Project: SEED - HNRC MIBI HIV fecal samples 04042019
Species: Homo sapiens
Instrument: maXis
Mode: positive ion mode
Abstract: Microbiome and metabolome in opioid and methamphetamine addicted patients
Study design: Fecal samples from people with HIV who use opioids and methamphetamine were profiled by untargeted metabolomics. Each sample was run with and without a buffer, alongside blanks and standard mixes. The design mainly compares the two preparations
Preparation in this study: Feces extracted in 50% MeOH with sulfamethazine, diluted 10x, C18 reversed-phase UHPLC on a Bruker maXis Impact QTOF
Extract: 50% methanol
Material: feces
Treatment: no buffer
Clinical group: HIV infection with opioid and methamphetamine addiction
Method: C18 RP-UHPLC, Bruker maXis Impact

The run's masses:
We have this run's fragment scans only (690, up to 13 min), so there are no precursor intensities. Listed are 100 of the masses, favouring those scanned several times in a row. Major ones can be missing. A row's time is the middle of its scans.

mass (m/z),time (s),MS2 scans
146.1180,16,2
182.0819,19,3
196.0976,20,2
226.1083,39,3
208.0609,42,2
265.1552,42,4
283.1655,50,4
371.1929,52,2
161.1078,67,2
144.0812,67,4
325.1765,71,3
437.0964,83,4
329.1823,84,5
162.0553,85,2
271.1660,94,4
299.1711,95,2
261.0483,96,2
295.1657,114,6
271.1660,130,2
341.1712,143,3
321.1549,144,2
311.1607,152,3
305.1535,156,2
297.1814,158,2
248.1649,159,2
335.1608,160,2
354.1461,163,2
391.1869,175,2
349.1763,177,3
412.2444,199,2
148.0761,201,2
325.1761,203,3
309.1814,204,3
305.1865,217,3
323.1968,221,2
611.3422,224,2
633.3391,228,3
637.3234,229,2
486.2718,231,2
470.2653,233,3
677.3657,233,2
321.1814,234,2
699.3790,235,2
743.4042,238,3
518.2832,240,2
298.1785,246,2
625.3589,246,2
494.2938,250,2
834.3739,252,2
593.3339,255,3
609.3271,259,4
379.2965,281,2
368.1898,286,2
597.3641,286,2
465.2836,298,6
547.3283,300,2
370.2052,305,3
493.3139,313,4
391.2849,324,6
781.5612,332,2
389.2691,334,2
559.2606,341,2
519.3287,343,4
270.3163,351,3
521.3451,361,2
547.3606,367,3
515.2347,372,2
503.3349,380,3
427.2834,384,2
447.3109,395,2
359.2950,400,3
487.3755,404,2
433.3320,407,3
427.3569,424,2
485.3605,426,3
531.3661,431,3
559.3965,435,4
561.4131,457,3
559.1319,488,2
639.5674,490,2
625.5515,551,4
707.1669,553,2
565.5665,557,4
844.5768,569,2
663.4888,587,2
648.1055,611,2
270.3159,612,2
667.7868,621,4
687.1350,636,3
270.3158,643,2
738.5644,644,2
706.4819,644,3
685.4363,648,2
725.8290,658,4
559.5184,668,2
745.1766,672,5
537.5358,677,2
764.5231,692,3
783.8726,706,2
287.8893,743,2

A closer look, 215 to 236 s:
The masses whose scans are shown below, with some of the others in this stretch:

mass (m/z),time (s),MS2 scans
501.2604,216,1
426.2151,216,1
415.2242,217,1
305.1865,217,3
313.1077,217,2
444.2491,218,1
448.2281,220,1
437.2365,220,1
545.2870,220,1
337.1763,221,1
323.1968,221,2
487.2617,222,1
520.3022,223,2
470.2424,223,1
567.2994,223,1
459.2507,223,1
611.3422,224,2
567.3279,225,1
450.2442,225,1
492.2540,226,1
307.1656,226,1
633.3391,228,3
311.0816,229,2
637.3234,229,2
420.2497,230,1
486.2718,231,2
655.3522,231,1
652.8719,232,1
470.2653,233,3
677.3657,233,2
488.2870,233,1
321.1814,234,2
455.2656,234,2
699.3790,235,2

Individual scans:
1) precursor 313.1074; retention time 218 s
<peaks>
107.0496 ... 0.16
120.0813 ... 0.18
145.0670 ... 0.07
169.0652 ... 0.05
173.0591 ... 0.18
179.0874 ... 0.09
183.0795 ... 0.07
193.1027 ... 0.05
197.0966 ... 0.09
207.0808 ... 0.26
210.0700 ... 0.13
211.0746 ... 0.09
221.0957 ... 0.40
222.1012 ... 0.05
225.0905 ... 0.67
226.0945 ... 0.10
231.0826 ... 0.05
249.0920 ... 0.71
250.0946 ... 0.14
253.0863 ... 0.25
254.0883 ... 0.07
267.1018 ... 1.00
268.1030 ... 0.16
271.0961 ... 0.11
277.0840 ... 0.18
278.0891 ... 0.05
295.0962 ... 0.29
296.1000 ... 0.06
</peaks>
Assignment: Mass differences fit H2O to 295.0962, CH2O2 to 267.1018, C2H4O2 to 253.0863, CH2O2 + H2O to 249.0920. By mass alone: 120.0813 C8H10N+, 107.0496 C7H7O+. Possible markers: 120.0813 (phenylalanine immonium). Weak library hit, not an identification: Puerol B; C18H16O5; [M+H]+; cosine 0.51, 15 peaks.

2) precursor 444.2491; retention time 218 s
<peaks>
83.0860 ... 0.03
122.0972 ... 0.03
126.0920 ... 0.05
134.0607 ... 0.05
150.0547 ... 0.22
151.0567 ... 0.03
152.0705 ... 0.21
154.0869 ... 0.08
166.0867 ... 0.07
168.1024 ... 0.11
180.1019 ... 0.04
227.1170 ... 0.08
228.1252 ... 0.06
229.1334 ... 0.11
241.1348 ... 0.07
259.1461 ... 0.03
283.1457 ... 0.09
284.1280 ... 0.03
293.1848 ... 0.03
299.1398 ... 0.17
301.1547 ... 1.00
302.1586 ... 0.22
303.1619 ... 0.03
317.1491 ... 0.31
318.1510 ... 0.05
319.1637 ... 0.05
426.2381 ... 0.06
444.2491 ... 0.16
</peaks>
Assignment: Likely formula C24H33N3O5 ([M+H]+, ion C24H34N3O5+).
Peak formulas, by exact mass: m/z 444.2491 C24H34N3O5+ (precursor); m/z 426.2381 C24H32N3O4+; m/z 317.1491 C17H21N2O4+; m/z 301.1547 C17H21N2O3+; m/z 299.1398 C17H19N2O3+; m/z 283.1457 C17H19N2O2+; m/z 241.1348 C15H17N2O+; m/z 229.1334 C14H17N2O+; m/z 168.1024 C9H14NO2+; m/z 166.0867 C9H12NO2+; m/z 154.0869 C8H12NO2+; m/z 152.0705 C8H10NO2+; m/z 150.0547 C8H8NO2+; m/z 134.0607 C8H8NO+; m/z 126.0920 C7H12NO+

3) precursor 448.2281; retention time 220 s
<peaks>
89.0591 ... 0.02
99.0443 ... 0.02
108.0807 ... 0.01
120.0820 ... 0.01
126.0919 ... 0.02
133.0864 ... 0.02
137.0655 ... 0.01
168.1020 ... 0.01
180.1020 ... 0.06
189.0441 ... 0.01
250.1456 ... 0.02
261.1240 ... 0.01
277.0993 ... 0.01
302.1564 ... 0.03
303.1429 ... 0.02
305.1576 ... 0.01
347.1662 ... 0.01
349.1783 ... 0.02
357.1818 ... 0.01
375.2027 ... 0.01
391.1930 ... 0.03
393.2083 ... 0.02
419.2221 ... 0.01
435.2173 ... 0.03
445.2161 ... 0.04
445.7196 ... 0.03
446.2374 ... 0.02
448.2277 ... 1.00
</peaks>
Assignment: By mass alone: 133.0864 C6H13O3+, 126.0919 C7H12NO+, 108.0807 C7H10N+, 99.0443 C5H7O2+. Possible markers: 133.0864 (polyethylene glycol unit).

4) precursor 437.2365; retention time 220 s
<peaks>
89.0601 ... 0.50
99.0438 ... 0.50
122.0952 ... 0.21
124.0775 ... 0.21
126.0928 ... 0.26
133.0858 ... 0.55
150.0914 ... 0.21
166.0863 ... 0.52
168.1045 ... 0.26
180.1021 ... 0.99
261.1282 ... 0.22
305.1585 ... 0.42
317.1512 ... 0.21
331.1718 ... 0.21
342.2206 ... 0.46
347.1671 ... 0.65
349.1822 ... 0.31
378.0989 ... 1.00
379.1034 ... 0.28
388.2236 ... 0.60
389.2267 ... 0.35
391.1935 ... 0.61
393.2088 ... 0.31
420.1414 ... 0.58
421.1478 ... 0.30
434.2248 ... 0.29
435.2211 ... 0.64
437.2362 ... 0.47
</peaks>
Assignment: Tentative composition C18H38NaO10+. Some main peaks are unassigned, so the spectrum may be mixed.

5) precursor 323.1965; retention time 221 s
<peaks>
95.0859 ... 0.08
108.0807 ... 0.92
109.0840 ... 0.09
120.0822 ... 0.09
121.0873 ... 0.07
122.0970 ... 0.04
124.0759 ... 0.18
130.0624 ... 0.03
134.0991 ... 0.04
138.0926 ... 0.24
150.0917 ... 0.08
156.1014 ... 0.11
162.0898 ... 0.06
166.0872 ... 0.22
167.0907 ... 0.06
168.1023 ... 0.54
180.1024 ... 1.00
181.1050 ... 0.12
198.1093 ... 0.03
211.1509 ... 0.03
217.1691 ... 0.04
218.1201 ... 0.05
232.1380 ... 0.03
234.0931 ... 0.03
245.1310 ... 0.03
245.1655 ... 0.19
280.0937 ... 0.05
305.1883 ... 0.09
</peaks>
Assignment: Tentative composition C17H27N2O4+.
Peak formulas, by exact mass: m/z 245.1655 C15H21N2O+; m/z 180.1024 C10H14NO2+; m/z 168.1023 C9H14NO2+; m/z 166.0872 C9H12NO2+; m/z 156.1014 C8H14NO2+; m/z 150.0917 C9H12NO+; m/z 138.0926 C8H12NO+; m/z 124.0759 C7H10NO+; m/z 122.0970 C8H12N+; m/z 108.0807 C7H10N+; m/z 95.0859 C7H11+

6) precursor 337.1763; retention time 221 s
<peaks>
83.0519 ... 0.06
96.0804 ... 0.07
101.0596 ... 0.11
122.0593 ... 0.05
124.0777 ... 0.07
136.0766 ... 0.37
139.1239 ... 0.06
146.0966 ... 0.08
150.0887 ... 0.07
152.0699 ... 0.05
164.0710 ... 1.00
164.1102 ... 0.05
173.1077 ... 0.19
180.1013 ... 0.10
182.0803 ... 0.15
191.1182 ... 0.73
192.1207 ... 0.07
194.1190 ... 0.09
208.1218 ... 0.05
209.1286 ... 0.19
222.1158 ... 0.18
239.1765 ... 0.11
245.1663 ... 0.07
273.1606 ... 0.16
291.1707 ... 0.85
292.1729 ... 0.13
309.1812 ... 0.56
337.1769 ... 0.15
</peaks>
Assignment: Ion formula C17H25N2O5+; adduct and structure open.
Peak formulas, by exact mass: m/z 337.1769 C17H25N2O5+ (precursor); m/z 309.1812 C16H25N2O4+; m/z 291.1707 C16H23N2O3+; m/z 273.1606 C16H21N2O2+; m/z 245.1663 C15H21N2O+; m/z 239.1765 C13H23N2O2+; m/z 222.1158 C15H14N2+•; m/z 209.1286 C11H17N2O2+; m/z 191.1182 C11H15N2O+; m/z 180.1013 C10H14NO2+; m/z 173.1077 C11H13N2+; m/z 164.0710 C9H10NO2+; m/z 146.0966 C10H12N+; m/z 139.1239 C8H15N2+; m/z 136.0766 C8H10NO+; m/z 122.0593 C7H8NO+; m/z 101.0596 C5H9O2+; m/z 96.0804 C6H10N+

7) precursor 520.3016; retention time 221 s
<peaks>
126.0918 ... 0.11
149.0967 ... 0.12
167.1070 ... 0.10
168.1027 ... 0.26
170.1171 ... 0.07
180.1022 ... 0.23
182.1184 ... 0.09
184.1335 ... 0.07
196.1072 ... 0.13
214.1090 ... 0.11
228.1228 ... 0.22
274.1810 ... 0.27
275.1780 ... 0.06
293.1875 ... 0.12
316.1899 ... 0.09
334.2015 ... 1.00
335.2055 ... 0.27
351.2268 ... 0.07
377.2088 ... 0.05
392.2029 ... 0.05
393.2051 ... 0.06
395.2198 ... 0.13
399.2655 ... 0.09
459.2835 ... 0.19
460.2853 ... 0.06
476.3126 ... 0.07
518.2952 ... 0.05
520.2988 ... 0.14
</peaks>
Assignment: By mass alone: 168.1027 C9H14NO2+, 149.0967 C10H13O+, 126.0918 C7H12NO+.

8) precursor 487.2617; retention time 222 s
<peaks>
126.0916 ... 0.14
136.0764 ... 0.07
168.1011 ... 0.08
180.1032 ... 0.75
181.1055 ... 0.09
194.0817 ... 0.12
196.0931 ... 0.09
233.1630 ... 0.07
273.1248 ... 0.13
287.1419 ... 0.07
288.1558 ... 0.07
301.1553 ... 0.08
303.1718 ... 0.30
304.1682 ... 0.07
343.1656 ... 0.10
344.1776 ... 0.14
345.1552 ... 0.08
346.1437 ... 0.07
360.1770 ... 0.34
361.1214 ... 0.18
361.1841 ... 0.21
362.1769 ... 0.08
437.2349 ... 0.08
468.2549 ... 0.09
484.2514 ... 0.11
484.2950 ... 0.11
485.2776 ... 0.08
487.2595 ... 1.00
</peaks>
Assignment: By mass alone: 136.0764 C8H10NO+, 126.0916 C7H12NO+.

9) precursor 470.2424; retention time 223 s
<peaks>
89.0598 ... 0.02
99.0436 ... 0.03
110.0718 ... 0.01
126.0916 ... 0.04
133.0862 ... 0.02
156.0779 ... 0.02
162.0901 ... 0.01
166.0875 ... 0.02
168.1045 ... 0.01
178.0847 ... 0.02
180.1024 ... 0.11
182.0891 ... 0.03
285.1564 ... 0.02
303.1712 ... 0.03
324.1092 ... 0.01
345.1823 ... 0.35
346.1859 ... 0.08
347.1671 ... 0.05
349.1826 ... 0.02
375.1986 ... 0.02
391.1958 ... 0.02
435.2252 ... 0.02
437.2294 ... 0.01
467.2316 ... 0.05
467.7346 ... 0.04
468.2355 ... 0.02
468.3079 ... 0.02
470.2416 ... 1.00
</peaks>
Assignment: By mass alone: 133.0862 C6H13O3+, 126.0916 C7H12NO+.

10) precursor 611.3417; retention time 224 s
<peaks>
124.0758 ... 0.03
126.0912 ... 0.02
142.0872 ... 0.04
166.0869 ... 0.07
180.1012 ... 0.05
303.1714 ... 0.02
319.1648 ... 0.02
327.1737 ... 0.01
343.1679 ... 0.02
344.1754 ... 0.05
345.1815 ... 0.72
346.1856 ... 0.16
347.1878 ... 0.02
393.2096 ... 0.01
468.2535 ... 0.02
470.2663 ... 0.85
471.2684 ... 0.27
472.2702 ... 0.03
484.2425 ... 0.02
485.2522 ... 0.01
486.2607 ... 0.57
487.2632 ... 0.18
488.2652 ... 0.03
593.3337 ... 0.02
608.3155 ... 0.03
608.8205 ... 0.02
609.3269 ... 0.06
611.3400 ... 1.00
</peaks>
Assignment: Unassigned.

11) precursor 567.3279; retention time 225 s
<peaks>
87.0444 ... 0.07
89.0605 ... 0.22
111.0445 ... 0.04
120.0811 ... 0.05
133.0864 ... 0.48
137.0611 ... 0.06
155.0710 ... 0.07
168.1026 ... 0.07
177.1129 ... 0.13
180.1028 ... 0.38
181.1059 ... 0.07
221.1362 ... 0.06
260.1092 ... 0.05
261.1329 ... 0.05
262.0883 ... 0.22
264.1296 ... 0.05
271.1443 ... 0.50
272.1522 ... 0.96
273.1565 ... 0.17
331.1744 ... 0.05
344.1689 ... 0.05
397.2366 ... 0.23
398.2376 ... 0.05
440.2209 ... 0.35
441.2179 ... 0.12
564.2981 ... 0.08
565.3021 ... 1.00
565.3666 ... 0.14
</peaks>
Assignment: By mass alone: 168.1026 C9H14NO2+, 155.0710 C8H11O3+, 133.0864 C6H13O3+, 120.0811 C8H10N+, 89.0605 C4H9O2+, 87.0444 C4H7O2+. Possible markers: 133.0864 (polyethylene glycol unit), 89.0605 (polyethylene glycol unit).

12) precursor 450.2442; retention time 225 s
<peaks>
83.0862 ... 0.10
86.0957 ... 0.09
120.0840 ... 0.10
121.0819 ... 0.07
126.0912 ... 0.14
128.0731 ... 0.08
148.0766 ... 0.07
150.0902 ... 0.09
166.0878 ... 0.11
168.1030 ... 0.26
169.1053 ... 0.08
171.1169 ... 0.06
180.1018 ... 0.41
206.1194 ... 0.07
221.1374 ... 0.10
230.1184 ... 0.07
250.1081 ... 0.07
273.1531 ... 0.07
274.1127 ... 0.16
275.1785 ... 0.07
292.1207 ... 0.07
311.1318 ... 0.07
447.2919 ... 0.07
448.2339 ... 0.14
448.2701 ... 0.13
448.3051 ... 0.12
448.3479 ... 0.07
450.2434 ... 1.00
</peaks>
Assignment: By mass alone: 171.1169 C13H15+, 168.1030 C9H14NO2+, 83.0862 C6H11+.

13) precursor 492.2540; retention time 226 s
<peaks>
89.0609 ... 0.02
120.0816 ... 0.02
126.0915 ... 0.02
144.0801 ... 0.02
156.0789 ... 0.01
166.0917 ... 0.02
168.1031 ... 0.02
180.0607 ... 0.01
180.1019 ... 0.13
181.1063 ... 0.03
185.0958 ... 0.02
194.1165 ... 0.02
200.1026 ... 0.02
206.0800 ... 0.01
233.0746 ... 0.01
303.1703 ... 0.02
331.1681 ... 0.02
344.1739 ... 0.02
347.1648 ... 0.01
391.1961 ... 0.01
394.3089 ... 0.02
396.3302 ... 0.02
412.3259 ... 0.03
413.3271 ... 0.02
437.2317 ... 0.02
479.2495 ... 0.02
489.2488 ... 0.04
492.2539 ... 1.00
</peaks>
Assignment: By mass alone: 126.0915 C7H12NO+, 120.0816 C8H10N+. Possible markers: 120.0816 (phenylalanine immonium).

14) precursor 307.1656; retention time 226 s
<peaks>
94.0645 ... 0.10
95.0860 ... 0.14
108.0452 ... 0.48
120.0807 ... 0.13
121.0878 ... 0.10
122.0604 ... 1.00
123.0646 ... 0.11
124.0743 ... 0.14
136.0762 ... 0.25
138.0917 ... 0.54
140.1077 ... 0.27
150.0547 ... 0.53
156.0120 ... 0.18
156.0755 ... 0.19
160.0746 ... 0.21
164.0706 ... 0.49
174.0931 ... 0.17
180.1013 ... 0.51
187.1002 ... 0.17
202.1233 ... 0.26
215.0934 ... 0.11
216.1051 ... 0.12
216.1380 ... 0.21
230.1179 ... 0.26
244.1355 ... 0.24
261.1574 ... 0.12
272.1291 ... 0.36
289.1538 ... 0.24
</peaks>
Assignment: Likely formula C16H22N2O4 ([M+H]+, ion C16H23N2O4+).
Peak formulas, by exact mass: m/z 289.1538 C16H21N2O3+; m/z 272.1291 C16H18NO3+; m/z 230.1179 C14H16NO2+; m/z 216.1380 C14H18NO+; m/z 202.1233 C13H16NO+; m/z 187.1002 C12H13NO+•; m/z 180.1013 C10H14NO2+; m/z 164.0706 C9H10NO2+; m/z 150.0547 C8H8NO2+; m/z 140.1077 C8H14NO+; m/z 138.0917 C8H12NO+; m/z 136.0762 C8H10NO+; m/z 122.0604 C7H8NO+; m/z 120.0807 C8H10N+; m/z 108.0452 C6H6NO+; m/z 95.0860 C7H11+; m/z 94.0645 C6H8N+

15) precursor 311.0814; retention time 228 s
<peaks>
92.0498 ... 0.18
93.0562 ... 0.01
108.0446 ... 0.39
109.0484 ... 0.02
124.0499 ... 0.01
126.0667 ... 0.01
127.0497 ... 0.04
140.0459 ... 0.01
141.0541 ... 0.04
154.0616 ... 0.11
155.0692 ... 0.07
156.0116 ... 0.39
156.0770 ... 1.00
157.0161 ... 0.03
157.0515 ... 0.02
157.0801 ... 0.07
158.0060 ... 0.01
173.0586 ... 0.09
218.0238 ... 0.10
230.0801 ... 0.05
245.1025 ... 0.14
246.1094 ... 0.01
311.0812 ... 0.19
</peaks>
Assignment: [M+H]+ of C12H14N4O4S, probably Sulfadimethoxine, COc1cc(NS(=O)(=O)c2ccc(N)cc2)nc(OC)n1.
Peak formulas, by exact mass: m/z 311.0812 C12H15N4O4S+ (precursor); m/z 218.0238 C6H8N3O4S+ from *S(=O)(=O)Nc1cc(OC)nc(OC)n1; m/z 156.0770 C6H10N3O2+ from *Nc1cc(OC)nc(OC)n1; m/z 156.0116 C6H6NO2S+ from *S(=O)(=O)c1ccc(N)cc1; m/z 154.0616 C6H8N3O2+ from *Nc1cc(OC)nc(OC)n1; m/z 108.0446 C6H6NO+; m/z 92.0498 C6H6N+ from *c1ccc(N)cc1
Possible structures for C12H14N4O4S [M+H]+ (probability): 79% Sulfadimethoxine, COc1cc(NS(=O)(=O)c2ccc(N)cc2)nc(OC)n1; 9% sulphamoprine, COc1cc(OC)nc(NS(=O)(=O)c2ccc(N)cc2)n1; 5% Sulfadoxine, COc1ncnc(NS(=O)(=O)c2ccc(N)cc2)c1OC; 7% other

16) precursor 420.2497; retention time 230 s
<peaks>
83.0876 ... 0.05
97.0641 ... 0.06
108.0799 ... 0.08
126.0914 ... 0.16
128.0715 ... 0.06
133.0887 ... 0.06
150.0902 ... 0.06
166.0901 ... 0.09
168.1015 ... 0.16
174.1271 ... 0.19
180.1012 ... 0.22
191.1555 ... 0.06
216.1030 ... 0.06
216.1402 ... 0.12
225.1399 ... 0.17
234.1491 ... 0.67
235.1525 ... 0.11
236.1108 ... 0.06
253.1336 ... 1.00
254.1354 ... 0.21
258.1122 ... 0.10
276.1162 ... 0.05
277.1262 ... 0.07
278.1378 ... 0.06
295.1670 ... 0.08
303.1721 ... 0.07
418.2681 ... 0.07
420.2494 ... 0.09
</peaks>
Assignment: Tentative composition C22H34N3O5+. A better scan would help confirm this.

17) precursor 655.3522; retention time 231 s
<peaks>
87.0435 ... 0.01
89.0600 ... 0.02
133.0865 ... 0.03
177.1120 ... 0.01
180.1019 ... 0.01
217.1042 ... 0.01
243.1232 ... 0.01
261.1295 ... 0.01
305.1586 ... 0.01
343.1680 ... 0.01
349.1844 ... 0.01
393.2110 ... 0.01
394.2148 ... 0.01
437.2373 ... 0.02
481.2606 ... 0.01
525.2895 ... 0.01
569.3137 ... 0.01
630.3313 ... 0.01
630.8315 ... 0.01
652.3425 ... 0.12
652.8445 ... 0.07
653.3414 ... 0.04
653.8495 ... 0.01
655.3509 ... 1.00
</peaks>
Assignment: Tentative composition C30H55O15+. A better scan would help confirm this.

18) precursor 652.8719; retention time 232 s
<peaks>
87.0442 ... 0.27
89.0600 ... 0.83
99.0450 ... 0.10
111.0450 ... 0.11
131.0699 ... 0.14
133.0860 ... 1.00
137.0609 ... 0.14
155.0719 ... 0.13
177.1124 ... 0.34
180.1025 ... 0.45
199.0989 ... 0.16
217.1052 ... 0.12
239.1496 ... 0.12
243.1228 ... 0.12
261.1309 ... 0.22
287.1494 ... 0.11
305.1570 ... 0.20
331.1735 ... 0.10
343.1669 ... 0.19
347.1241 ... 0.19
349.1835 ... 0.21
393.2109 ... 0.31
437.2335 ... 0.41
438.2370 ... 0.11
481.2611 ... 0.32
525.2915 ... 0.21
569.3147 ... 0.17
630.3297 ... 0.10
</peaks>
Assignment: By mass alone: 111.0450 C6H7O2+, 99.0450 C5H7O2+, 89.0600 C4H9O2+, 87.0442 C4H7O2+. Possible markers: 89.0600 (polyethylene glycol unit).

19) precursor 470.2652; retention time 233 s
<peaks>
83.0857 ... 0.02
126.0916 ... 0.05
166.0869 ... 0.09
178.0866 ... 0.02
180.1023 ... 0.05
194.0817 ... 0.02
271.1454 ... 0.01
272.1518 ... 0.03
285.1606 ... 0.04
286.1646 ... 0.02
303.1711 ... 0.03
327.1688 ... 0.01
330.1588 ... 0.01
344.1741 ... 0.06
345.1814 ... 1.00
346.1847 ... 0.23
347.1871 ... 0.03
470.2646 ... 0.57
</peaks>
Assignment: By mass alone: 126.0916 C7H12NO+. Tentative formulas, best first: C26H36N3O5+ 0.47.

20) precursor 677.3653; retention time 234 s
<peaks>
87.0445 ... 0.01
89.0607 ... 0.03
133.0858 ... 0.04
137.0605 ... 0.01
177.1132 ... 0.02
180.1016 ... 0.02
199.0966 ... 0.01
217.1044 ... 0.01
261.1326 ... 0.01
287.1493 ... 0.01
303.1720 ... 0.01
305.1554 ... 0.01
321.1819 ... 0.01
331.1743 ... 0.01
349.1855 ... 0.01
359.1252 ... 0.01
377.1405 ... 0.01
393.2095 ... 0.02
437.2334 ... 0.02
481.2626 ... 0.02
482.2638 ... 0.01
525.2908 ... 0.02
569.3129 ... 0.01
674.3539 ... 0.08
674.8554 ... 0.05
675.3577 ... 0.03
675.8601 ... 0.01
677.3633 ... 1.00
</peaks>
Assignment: By mass alone: 137.0605 C8H9O2+, 87.0445 C4H7O2+.

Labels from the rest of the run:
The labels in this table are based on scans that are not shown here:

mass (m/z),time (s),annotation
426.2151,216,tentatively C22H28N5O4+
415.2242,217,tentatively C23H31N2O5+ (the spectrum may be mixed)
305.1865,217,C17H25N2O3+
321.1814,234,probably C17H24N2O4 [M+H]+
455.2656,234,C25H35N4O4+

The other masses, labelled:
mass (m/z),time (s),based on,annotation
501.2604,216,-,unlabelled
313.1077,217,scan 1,unlabelled
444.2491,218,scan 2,probably C24H33N3O5 [M+H]+
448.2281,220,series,"likely an ethoxylated polymer, in a series 44.026 Da apart in neutral mass"
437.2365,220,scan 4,tentatively C18H38NaO10+ (the spectrum may be mixed)
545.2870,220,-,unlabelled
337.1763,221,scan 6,C17H25N2O5+
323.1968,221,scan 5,tentatively C17H27N2O4+
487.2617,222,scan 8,unlabelled
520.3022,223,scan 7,unlabelled
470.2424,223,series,"likely an ethoxylated polymer, in a series 44.026 Da apart in neutral mass"
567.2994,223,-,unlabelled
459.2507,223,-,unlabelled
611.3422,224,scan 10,unlabelled
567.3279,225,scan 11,unlabelled
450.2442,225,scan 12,unlabelled
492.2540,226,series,"likely an ethoxylated polymer, in a series 44.026 Da apart in neutral mass"
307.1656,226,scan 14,probably C16H22N2O4 [M+H]+
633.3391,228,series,"likely an ethoxylated polymer, in a series 44.026 Da apart in neutral mass"
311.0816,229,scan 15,"likely Sulfadimethoxine, C12H14N4O4S [M+H]+, often an added standard"
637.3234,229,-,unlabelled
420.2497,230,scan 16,tentatively C22H34N3O5+
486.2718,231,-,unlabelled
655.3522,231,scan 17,"tentatively C30H55O15+, in a PEG-type series, so probably a contaminant"
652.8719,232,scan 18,unlabelled
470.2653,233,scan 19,unlabelled
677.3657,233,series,"likely an ethoxylated polymer, in a series 44.026 Da apart in neutral mass"
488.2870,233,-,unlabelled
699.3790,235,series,"likely an ethoxylated polymer, in a series 44.026 Da apart in neutral mass"